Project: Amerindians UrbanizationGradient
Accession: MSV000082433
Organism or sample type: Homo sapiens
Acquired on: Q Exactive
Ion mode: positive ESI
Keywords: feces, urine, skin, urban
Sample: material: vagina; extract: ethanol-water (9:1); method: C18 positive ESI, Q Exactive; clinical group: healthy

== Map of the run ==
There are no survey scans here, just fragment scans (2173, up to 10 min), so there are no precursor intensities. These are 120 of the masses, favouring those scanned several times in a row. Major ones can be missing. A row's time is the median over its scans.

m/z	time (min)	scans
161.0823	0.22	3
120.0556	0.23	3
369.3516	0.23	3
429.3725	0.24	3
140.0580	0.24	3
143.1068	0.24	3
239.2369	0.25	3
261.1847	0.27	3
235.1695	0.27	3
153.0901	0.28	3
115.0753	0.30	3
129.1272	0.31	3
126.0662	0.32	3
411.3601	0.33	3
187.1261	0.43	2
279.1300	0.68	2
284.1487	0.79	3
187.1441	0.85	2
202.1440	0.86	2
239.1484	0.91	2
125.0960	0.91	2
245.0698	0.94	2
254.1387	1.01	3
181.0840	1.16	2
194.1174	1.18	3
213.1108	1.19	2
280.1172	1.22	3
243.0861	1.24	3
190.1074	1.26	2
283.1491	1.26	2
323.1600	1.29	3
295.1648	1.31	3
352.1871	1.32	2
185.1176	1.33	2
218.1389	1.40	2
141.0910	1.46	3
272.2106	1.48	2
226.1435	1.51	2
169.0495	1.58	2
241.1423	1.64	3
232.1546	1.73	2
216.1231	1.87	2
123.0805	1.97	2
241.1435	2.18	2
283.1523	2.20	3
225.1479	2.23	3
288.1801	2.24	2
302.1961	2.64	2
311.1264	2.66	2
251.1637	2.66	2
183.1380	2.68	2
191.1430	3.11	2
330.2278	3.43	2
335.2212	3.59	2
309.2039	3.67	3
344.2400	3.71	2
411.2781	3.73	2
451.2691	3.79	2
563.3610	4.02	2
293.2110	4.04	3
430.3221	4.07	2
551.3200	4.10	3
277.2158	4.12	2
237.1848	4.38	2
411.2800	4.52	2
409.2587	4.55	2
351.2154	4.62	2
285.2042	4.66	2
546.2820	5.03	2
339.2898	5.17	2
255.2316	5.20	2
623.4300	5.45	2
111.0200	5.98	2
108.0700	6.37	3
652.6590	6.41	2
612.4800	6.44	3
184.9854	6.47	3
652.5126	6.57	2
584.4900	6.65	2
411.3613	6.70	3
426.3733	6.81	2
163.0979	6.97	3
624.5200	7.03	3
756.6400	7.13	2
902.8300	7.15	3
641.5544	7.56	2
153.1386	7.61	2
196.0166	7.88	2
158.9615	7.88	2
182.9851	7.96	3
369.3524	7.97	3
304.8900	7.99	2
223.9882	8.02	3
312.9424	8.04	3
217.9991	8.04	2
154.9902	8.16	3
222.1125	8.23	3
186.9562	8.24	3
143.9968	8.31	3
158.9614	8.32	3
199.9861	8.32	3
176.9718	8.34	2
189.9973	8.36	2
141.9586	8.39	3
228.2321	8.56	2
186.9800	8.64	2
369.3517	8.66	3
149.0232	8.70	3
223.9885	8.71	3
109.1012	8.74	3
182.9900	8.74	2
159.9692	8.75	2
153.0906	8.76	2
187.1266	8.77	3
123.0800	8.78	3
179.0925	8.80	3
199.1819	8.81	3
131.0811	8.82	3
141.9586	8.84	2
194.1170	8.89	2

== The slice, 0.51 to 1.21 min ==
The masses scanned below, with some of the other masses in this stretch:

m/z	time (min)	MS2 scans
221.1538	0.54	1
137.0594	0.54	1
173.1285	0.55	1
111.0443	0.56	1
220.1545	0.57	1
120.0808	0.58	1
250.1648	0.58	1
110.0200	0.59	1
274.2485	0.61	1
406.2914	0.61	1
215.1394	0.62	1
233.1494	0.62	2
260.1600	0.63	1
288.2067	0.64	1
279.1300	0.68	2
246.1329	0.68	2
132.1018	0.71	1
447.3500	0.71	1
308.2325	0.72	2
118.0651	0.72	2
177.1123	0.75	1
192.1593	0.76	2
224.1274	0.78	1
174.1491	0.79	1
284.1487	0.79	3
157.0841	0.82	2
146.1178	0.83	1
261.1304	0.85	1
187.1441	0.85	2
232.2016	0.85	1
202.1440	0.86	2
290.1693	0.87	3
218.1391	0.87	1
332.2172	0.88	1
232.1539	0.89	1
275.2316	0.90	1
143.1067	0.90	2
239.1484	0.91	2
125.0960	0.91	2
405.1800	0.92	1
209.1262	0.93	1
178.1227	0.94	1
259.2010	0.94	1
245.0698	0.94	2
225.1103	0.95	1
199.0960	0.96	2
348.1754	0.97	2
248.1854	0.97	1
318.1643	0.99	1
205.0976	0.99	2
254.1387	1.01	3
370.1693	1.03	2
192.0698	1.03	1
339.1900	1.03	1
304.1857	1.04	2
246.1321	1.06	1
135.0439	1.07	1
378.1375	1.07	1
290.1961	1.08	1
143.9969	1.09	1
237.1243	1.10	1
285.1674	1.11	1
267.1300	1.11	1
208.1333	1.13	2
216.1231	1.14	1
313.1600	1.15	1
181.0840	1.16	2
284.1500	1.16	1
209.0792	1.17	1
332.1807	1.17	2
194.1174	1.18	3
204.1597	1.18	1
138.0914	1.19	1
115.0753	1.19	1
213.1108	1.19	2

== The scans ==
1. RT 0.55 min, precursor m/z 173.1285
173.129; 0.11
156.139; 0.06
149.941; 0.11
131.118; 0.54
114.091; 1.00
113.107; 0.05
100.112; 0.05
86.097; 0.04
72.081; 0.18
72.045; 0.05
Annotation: Ion C8H17N2O2+, likely [M+H]+ of C8H16N2O2; structure open.
Peaks:
- 173.129 = precursor
- 131.118 = C6H15N2O+
- 114.091 = C6H12NO+
- 113.107 = C6H13N2+
- 100.112 = C6H14N+
- 72.081 = C4H10N+
- 72.045 = C3H6NO+

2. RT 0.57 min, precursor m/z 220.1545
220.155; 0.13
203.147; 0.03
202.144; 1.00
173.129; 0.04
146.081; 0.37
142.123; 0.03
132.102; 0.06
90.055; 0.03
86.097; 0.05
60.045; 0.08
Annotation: Composition C10H22NO4+; not identified further.
Peaks:
- 220.155 = precursor
- 202.144 = C10H20NO3+
- 146.081 = C6H12NO3+
- 132.102 = C6H14NO2+
- 86.097 = C5H12N+
- 60.045 = C2H6NO+

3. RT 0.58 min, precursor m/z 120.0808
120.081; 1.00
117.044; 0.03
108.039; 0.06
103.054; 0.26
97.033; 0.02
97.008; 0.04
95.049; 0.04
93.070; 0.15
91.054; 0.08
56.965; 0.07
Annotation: Composition C8H10N+; not identified further.
Peaks:
- 120.081 = precursor
- 103.054 = C8H7+
- 93.070 = C7H9+
- 91.054 = C7H7+

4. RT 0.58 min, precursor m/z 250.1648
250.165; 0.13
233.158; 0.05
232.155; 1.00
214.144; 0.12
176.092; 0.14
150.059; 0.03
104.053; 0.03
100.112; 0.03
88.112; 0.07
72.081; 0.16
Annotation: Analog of *NC(C=O)C(O)C(O)C(O)CO with * = one 10:1 alkyl chain; mass difference -68.0626, -C5H8. (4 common, 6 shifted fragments) Formula C11H23NO5, [M+H]+. The scaffold is a hypothesis.
Peaks:
- 250.165 = precursor
- 232.155 = C11H22NO4+
- 214.144 = C11H20NO3+
- 176.092 = C7H14NO4+
- 100.112 = C6H14N+
- 88.112 = C5H14N+

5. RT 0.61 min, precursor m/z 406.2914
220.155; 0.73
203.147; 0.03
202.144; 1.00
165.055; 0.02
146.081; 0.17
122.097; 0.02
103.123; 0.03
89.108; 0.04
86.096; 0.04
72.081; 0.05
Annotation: Small ions: 146.081 C6H12NO3+. Ranked ion formulas (unconfirmed): C19H40N3O6+, score 0.18.

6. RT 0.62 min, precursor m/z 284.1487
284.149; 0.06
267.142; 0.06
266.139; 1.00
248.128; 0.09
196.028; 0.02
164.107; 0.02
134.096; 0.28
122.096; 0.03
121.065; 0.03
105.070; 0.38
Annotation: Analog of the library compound (OCC(O)C(O)C(O)C(CO)NCCc1ccccc1); mass difference -2.0157, -H2. (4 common, 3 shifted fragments) That gives C14H21NO5 ([M+H]+). Probably two fewer hydrogens (one more ring or double bond); the site is not known. The link is tentative.
Peaks:
- 284.149 = precursor
- 266.139 = C14H20NO4+
- 248.128 = C14H18NO3+
- 164.107 = C10H14NO+
- 134.096 = C9H12N+
- 122.096 = C8H12N+
- 105.070 = C8H9+

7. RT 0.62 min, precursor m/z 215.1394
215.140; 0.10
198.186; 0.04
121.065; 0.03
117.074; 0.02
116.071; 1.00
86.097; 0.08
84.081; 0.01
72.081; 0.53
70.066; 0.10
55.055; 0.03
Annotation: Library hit: Valylproline; C10H18N2O3; [M+H]+; CC(C)C(N)C(=O)N1CCCC1C(=O)O.
Peaks:
- 215.140 = precursor
- 116.071 = C5H10NO2+ (*N1CCCC1C(=O)O)
- 86.097 = C5H12N+
- 84.081 = C5H10N+
- 72.081 = C4H10N+ valine immonium
- 70.066 = C4H8N+ pyrrolinium (proline/pyrrolidine immonium)
- 55.055 = C4H7+

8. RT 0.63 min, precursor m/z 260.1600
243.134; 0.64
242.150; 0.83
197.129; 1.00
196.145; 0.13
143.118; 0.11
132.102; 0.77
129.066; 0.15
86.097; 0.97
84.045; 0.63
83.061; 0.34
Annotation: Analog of gamma-Glutamylleucine (CC(C)CC(N=C(O)CCC(N)C(=O)O)C(=O)O); mass difference -0.9840, +HN -O. 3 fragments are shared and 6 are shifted. That gives C11H21N3O4 ([M+H]+). The formula is firmer than the structure.
Peaks:
- 243.134 = C11H19N2O4+
- 242.150 = C11H20N3O3+
- 197.129 = C10H17N2O2+
- 132.102 = C6H14NO2+
- 129.066 = C5H9N2O2+
- 86.097 = C5H12N+
- 84.045 = C4H6NO+
- 83.061 = C4H7N2+

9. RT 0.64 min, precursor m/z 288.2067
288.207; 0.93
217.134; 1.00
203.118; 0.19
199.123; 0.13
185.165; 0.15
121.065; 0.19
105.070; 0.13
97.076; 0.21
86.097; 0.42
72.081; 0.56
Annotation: Small ions: 105.070 C8H9+, 97.076 C5H9N2+, 86.097 C5H12N+, 72.081 C4H10N+. Possible markers: 86.097 (leucine or isoleucine immonium). Ranked ion formulas (unconfirmed): C17H26N3O+, score 0.26.

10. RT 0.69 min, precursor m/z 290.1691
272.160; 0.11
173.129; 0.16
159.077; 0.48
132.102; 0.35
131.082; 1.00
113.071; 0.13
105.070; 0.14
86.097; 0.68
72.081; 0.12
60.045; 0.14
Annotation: Ion C12H24N3O5+, likely [M+H]+ of C12H23N3O5; structure open.
Peaks:
- 272.160 = C12H22N3O4+
- 173.129 = C8H17N2O2+
- 159.077 = C6H11N2O3+
- 132.102 = C6H14NO2+
- 131.082 = C5H11N2O2+
- 113.071 = C5H9N2O+
- 105.070 = C8H9+
- 86.097 = C5H12N+
- 72.081 = C4H10N+
- 60.045 = C2H6NO+
Ranked candidates for C12H23N3O5 [M+H]+:
- 0.14 Gly-Thr-Leu, CC(C)CC(NC(=O)C(NC(=O)CN)C(C)O)C(=O)O
- 0.03 Gly-Thr-Ile, CCC(C)C(NC(=O)C(NC(=O)CN)C(C)O)C(=O)O
- 0.83 other

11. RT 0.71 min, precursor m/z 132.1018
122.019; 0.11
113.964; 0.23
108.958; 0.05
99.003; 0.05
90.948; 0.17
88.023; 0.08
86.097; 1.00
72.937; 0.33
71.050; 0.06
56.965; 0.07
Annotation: Composition C6H14NO2+; not identified further. May be an in-source fragment.
Peaks:
- 86.097 = C5H12N+
- 71.050 = C4H7O+

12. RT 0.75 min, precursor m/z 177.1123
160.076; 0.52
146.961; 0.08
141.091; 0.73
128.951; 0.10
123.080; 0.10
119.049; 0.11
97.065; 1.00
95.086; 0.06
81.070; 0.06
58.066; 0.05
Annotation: Ion C8H17O4+, likely [M+H]+ of C8H16O4; structure open.
Peaks:
- 141.091 = C8H13O2+
- 123.080 = C8H11O+
- 97.065 = C6H9O+
- 95.086 = C7H11+
- 81.070 = C6H9+
Ranked candidates for C8H16O4 [M+H]+:
- 0.18 CC(O)C1(O)CCC(O)OC1C (in silico)
- 0.04 2,3-Dihydropyrenophorolic acid, CC(O)CCC(O)CCC(=O)O
- 0.78 other

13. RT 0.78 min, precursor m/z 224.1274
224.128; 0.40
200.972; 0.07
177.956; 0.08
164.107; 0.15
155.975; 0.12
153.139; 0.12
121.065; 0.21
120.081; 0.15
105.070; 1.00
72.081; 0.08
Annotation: Composition C12H18NO3+; not identified further.
Peaks:
- 224.128 = precursor
- 164.107 = C10H14NO+
- 121.065 = C8H9O+
- 120.081 = C8H10N+
- 105.070 = C8H9+
- 72.081 = C4H10N+

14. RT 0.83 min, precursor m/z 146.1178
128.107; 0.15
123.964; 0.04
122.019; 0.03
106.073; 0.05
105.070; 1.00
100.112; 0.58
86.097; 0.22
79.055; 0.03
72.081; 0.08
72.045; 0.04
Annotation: Composition C7H16NO2+; not identified further. Much of the strong signal is not assigned to this ion.

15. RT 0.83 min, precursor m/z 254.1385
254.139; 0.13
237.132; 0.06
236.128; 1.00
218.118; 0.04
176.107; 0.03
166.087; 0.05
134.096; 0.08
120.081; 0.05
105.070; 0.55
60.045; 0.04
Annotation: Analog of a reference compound (OCC(O)C(O)C(O)CNCCc1ccccc1); mass difference -2.0157, -H2. (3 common, 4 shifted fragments) Ion C13H20NO4+, neutral C13H19NO4. Likely change: two fewer hydrogens (one more ring or double bond). The link is tentative.
Peaks:
- 254.139 = precursor
- 236.128 = C13H18NO3+
- 218.118 = C13H16NO2+
- 134.096 = C9H12N+
- 120.081 = C8H10N+
- 105.070 = C8H9+

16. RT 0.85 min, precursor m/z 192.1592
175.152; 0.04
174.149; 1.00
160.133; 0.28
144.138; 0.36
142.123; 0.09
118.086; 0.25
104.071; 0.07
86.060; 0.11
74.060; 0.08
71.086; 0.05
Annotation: Ion C9H22NO3+, likely [M+H]+ of C9H21NO3; structure open.
Peaks:
- 174.149 = C9H20NO2+
- 160.133 = C8H18NO2+
- 144.138 = C8H18NO+
- 142.123 = C8H16NO+
- 118.086 = C5H12NO2+
- 104.071 = C4H10NO2+
- 86.060 = C4H8NO+
- 74.060 = C3H8NO+
- 71.086 = C5H11+
Ranked candidates for C9H21NO3 [M+H]+:
- 0.24 2-(hydroxymethyl)-2-(3-methylbutylamino)propane-1,3-diol, CC(C)CCNC(CO)(CO)CO
- 0.19 2-(hydroxymethyl)-2-(pentan-2-ylamino)propane-1,3-diol, CCCC(C)NC(CO)(CO)CO
- 0.09 2-(hydroxymethyl)-2-(2-methylbutylamino)propane-1,3-diol, CCC(C)CNC(CO)(CO)CO
- 0.03 4-(3-methylbutylamino)butane-1,2,3-triol, CC(C)CCNCC(O)C(O)CO
- 0.45 other

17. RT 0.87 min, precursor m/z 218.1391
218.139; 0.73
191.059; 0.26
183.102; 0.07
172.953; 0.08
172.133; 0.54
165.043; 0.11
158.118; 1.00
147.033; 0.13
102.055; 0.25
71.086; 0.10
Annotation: Composition C10H20NO4+; not identified further. Likely class: Carboxylic acids and derivatives.
Peaks:
- 218.139 = precursor
- 183.102 = C10H15O3+
- 172.133 = C9H18NO2+
- 158.118 = C8H16NO2+
- 102.055 = C4H8NO2+
- 71.086 = C5H11+

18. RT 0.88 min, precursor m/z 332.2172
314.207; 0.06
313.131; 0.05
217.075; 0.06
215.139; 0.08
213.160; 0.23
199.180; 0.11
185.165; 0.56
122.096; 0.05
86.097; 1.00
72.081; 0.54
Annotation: Ion C15H30N3O5+, likely [M+H]+ of C15H29N3O5; structure open.
Peaks:
- 314.207 = C15H28N3O4+
- 215.139 = C10H19N2O3+
- 213.160 = C11H21N2O2+
- 199.180 = C11H23N2O+
- 185.165 = C10H21N2O+
- 122.096 = C8H12N+
- 86.097 = C5H12N+
- 72.081 = C4H10N+
Ranked candidates for C15H29N3O5 [M+H]+:
- 0.09 Leu-Val-Thr, CC(C)CC(N)C(=O)NC(C(=O)NC(C(=O)O)C(C)O)C(C)C
- 0.03 Ile-Val-Thr, CCC(C)C(N)C(=O)NC(C(=O)NC(C(=O)O)C(C)O)C(C)C
- 0.88 other

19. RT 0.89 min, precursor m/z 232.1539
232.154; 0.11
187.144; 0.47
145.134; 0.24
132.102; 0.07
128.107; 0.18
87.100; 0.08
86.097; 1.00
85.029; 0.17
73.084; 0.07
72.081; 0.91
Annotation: Composition C11H22NO4+; not identified further.
Peaks:
- 232.154 = precursor
- 132.102 = C6H14NO2+
- 128.107 = C7H14NO+
- 86.097 = C5H12N+
- 85.029 = C4H5O2+
- 72.081 = C4H10N+

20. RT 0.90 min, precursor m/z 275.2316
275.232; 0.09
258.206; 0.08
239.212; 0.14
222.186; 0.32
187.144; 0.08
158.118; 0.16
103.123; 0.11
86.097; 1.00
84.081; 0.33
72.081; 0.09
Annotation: Ion C14H31N2O3+, likely [M+H]+ of C14H30N2O3; structure open.
Peaks:
- 275.232 = precursor
- 258.206 = C14H28NO3+
- 239.212 = C14H27N2O+
- 222.186 = C14H24NO+
- 187.144 = C9H19N2O2+
- 158.118 = C8H16NO2+
- 103.123 = C5H15N2+
- 86.097 = C5H12N+
- 84.081 = C5H10N+
- 72.081 = C4H10N+

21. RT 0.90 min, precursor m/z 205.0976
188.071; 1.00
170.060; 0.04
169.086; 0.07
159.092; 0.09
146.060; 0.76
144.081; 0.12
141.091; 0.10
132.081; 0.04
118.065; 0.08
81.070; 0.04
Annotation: C11H12N2O2, seen as [M+H]+. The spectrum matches Tryptophan, NC(Cc1c[nH]c2ccccc12)C(=O)O (MSI level 2). The spectrum does not separate it from O=C(O)CNCc1c[nH]c2ccccc12.
Peaks:
- 188.071 = C11H10NO2+
- 170.060 = C11H8NO+
- 159.092 = C10H11N2+
- 146.060 = C9H8NO+
- 144.081 = C10H10N+
- 132.081 = C9H10N+
- 118.065 = C8H8N+

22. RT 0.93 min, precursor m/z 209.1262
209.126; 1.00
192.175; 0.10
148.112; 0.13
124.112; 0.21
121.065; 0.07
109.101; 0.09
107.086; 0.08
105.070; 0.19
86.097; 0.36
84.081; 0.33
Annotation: Composition C9H18N2NaO2+; not identified further. This ion alone may not settle the call.
Peaks:
- 209.126 = precursor
- 124.112 = C8H14N+
- 121.065 = C8H9O+
- 109.101 = C8H13+
- 107.086 = C8H11+
- 105.070 = C8H9+
- 86.097 = C5H12N+
- 84.081 = C5H10N+

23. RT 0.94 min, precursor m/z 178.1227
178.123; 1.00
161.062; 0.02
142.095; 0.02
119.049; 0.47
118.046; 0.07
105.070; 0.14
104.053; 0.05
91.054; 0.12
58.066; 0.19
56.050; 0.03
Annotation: Composition C11H16NO+; not identified further.
Peaks:
- 178.123 = precursor
- 119.049 = C8H7O+
- 105.070 = C8H9+
- 91.054 = C7H7+
- 58.066 = C3H8N+
- 56.050 = C3H6N+
Ranked candidates for C11H16NO [M]+:
- 0.16 (2-formylphenyl)methyl-trimethylazanium, C[N+](C)(C)Cc1ccccc1C=O
- 0.09 trimethyl(phenacyl)azanium, C[N+](C)(C)CC(=O)c1ccccc1
- 0.06 (3-formylphenyl)methyl-trimethylazanium, C[N+](C)(C)Cc1cccc(C=O)c1
- 0.69 other

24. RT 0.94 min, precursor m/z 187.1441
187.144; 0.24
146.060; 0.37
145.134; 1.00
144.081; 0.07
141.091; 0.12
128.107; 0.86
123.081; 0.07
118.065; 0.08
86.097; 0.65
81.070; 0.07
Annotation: Putatively N-(5-acetamidopentyl)acetamide (C9H18N2O2, [M+H]+): C(CCCNC(C)=O)CNC(C)=O.
Peaks:
- 187.144 = precursor
- 145.134 = C7H17N2O+
- 128.107 = C7H14NO+ (*CCCCCNC(C)=O)
- 86.097 = C5H12N+

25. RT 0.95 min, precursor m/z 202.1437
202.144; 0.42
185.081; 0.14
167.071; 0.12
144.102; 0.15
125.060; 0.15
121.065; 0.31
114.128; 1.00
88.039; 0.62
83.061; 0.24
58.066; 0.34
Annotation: Ion C10H20NO3+, likely [M+H]+ of C10H19NO3; structure open. Likely class: Carboxylic acids and derivatives.
Peaks:
- 202.144 = precursor
- 144.102 = C7H14NO2+
- 125.060 = C7H9O2+
- 121.065 = C8H9O+
- 114.128 = C7H16N+
- 88.039 = C3H6NO2+
- 58.066 = C3H8N+

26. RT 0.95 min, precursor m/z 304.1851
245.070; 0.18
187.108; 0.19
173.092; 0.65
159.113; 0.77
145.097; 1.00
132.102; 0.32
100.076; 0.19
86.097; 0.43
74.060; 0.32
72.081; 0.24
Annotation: Ion C13H26N3O5+, likely [M+H]+ of C13H25N3O5; structure open. Likely class: Polypeptides.
Peaks:
- 187.108 = C8H15N2O3+
- 173.092 = C7H13N2O3+
- 159.113 = C7H15N2O2+
- 145.097 = C6H13N2O2+
- 132.102 = C6H14NO2+
- 100.076 = C5H10NO+
- 86.097 = C5H12N+
- 74.060 = C3H8NO+
- 72.081 = C4H10N+
Ranked candidates for C13H25N3O5 [M+H]+:
- 0.26 Thr-Ala-Ile, CCC(C)C(NC(=O)C(C)NC(=O)C(N)C(C)O)C(=O)O
- 0.09 Thr-Ala-Leu, CC(C)CC(NC(=O)C(C)NC(=O)C(N)C(C)O)C(=O)O
- 0.65 other

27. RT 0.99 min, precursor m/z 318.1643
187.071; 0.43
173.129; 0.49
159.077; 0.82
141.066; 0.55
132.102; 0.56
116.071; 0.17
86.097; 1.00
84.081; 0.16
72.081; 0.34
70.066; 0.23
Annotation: Ion C13H24N3O6+, likely [M+H]+ of C13H23N3O6; structure open.
Peaks:
- 187.071 = C7H11N2O4+
- 173.129 = C8H17N2O2+
- 159.077 = C6H11N2O3+
- 141.066 = C6H9N2O2+
- 132.102 = C6H14NO2+
- 116.071 = C5H10NO2+
- 86.097 = C5H12N+
- 84.081 = C5H10N+
- 72.081 = C4H10N+
- 70.066 = C4H8N+

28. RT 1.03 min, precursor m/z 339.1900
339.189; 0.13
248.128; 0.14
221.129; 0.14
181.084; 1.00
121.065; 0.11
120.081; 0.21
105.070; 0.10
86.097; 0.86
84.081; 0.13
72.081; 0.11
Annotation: Mass differences fit C3H9NO2 to 248.128. Small ions: 120.081 C8H10N+, 105.070 C8H9+, 86.097 C5H12N+, 84.081 C5H10N+, 72.081 C4H10N+. Possible markers: 120.081 (phenylalanine immonium), 86.097 (leucine or isoleucine immonium). Ranked ion formulas (unconfirmed): C15H28N2NaO5+, score 0.10.

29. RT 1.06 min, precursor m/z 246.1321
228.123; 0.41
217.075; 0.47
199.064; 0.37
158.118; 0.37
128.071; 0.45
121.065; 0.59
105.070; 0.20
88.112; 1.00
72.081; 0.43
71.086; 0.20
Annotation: Small ions: 105.070 C8H9+, 88.112 C5H14N+, 72.081 C4H10N+, 71.086 C5H11+.

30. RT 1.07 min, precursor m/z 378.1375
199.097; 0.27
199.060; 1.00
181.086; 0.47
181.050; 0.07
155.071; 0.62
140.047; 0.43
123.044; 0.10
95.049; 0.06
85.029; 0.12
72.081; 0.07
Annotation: [M+NH4]+ of C15H20O10: Glucosyringic acid, COc1cc(C(=O)O)cc(OC)c1OC1OC(CO)C(O)C(O)C1O, or an isomer much like it.
Peaks:
- 199.097 = C10H15O4+
- 199.060 = C9H11O5+
- 181.086 = C10H13O3+
- 181.050 = C9H9O4+
- 155.071 = C8H11O3+
- 140.047 = C7H8O3+•
- 123.044 = C7H7O2+
- 95.049 = C6H7O+
- 85.029 = C4H5O2+
Ranked candidates for C15H20O10 [M+NH4]+:
- 0.35 Glucosyringic acid, COc1cc(C(=O)O)cc(OC)c1OC1OC(CO)C(O)C(O)C1O
- 0.18 Benzoic acid + 1O, 2MeO, O-Hex, COc1cc(C(=O)OC2OC(CO)C(O)C(O)C2O)cc(OC)c1O
- 0.47 other

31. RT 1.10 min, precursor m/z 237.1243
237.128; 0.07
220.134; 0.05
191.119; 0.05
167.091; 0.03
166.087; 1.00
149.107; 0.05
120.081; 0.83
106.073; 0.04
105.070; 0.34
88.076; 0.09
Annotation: Ion C12H17N2O3+, likely [M+H]+ of C12H16N2O3; structure open. Likely class: Carboxylic acids and derivatives.
Peaks:
- 191.119 = C11H15N2O+
- 166.087 = C9H12NO2+
- 149.107 = C9H13N2+
- 120.081 = C8H10N+
- 105.070 = C8H9+
- 88.076 = C4H10NO+
Ranked candidates for C12H16N2O3 [M+H]+:
- 0.29 Ala-phe, CC(N)C(=O)NC(Cc1ccccc1)C(=O)O
- 0.71 other

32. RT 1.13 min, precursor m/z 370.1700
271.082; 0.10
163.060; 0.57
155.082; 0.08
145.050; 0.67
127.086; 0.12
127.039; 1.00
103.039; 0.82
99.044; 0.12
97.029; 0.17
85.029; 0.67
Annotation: Ion C14H28NO10+, likely [M+NH4]+ of C14H24O10; structure open.
Peaks:
- 271.082 = C12H15O7+
- 163.060 = C6H11O5+
- 145.050 = C6H9O4+
- 127.039 = C6H7O3+
- 103.039 = C4H7O3+
- 99.044 = C5H7O2+
- 97.029 = C5H5O2+
- 85.029 = C4H5O2+
Ranked candidates for C14H24O10 [M+NH4]+:
- 0.23 CCOC1OC(COC(=O)CC(C)(O)CC(=O)O)C(O)C(O)C1O
- 0.07 CCOC1OC(CO)C(OC(=O)CC(C)(O)CC(=O)O)C(O)C1O
- 0.70 other

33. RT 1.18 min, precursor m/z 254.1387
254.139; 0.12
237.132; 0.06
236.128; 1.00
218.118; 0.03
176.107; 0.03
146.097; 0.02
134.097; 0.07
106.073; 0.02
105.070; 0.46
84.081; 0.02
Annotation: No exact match. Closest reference: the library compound, OCC(O)C(O)C(O)CNCCc1ccccc1 ([M+H]+ 256.1543), shifted by -2.0157 (-H2). 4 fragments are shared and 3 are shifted. That gives C13H19NO4 ([M+H]+). Suggests two fewer hydrogens (one more ring or double bond). Treat the relationship as a lead only.
Peaks:
- 254.139 = precursor
- 236.128 = C13H18NO3+
- 218.118 = C13H16NO2+
- 146.097 = C10H12N+
- 134.097 = C9H12N+
- 105.070 = C8H9+

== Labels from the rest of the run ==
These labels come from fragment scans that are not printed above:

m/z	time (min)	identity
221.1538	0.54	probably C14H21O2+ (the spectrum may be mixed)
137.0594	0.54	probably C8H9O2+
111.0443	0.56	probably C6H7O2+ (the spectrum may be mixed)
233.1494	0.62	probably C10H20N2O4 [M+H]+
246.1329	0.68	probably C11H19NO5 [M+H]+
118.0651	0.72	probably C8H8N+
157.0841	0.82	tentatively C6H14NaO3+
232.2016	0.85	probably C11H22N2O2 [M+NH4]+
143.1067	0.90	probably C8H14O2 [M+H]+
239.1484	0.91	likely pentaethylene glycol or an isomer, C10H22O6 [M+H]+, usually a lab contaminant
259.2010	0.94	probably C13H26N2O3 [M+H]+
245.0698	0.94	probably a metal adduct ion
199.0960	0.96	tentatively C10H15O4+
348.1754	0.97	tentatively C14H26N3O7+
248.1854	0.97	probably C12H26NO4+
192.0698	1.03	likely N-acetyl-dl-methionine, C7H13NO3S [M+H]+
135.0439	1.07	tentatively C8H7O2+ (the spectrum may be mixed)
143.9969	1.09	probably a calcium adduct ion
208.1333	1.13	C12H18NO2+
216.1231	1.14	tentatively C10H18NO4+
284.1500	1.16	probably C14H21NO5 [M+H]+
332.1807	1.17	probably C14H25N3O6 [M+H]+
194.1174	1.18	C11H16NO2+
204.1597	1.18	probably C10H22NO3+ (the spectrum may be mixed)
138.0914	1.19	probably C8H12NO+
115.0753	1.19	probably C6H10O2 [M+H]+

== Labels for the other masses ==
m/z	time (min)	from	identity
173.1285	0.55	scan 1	probably C8H16N2O2 [M+H]+
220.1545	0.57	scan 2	C10H22NO4+
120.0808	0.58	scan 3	C8H10N+
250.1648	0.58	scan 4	probably C11H23NO5 [M+H]+
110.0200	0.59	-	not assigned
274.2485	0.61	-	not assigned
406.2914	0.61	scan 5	not assigned
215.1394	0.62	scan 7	putatively Valylproline, C10H18N2O3 [M+H]+
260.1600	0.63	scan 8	probably C11H21N3O4 [M+H]+
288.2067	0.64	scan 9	not assigned
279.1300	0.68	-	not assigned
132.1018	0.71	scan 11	C6H14NO2+
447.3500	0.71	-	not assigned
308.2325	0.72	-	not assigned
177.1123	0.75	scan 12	probably C8H16O4 [M+H]+
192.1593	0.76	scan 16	probably C9H21NO3 [M+H]+
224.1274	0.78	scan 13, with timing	C12H18NO3+, though it may just be [M+Na]+ of the molecule that gives 202.1440 (C10H19NO3)
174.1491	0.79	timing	probably [M+H-H2O]+ of the molecule that gives 192.1593 (C9H21NO3)
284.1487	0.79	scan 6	probably C14H21NO5 [M+H]+
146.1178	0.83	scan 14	probably C7H16NO2+ (the spectrum may be mixed)
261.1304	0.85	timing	probably [M+Na]+ of the molecule that gives 239.1484 (likely pentaethylene glycol or an isomer), usually a lab contaminant
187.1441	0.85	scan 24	putatively N-(5-acetamidopentyl)acetamide, C9H18N2O2 [M+H]+
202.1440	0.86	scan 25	probably C10H19NO3 [M+H]+
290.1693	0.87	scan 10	probably C12H23N3O5 [M+H]+
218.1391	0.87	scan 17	C10H20NO4+
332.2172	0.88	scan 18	probably C15H29N3O5 [M+H]+
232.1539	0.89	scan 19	C11H22NO4+
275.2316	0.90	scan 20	probably C14H30N2O3 [M+H]+
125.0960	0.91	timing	probably [M+H-H2O]+ of the molecule that gives 143.1067 (C8H14O2)
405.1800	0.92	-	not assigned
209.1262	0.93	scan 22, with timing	probably [M+Na]+ of the molecule that gives 187.1441 (putatively N-(5-acetamidopentyl)acetamide)
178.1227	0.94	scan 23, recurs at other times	C11H16NO+ (perhaps background, or a peak's tail)
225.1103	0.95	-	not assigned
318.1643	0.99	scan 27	probably C13H23N3O6 [M+H]+
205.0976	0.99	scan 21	putatively Tryptophan or an isomer, C11H12N2O2 [M+H]+
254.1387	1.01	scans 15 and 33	probably C13H19NO4 [M+H]+
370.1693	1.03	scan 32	probably C14H24O10 [M+NH4]+
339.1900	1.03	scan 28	not assigned
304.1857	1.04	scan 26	probably C13H25N3O5 [M+H]+
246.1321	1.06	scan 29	not assigned
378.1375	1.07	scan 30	Glucosyringic acid or an isomer, C15H20O10 [M+NH4]+
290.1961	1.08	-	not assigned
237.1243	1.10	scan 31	probably C12H16N2O3 [M+H]+
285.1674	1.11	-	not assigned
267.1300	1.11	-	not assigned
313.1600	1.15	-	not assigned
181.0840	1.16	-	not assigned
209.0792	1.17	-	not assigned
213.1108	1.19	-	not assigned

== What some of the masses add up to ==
- At 0.76 min, 2 masses probably come from one molecule, C9H21NO3: 192.1593 [M+H]+ and 174.1491 [M+H-H2O]+.
- At 0.85 min, 2 masses probably come from one molecule, putatively N-(5-acetamidopentyl)acetamide (C9H18N2O2): 187.1441 [M+H]+ and 209.1262 [M+Na]+.
- At 0.90 min, 2 masses probably come from one molecule, C8H14O2: 143.1067 [M+H]+ and 125.0960 [M+H-H2O]+.
- At 0.91 min, 2 masses probably come from one molecule, likely pentaethylene glycol or an isomer (C10H22O6), usually a lab contaminant: 239.1484 [M+H]+ and 261.1304 [M+Na]+.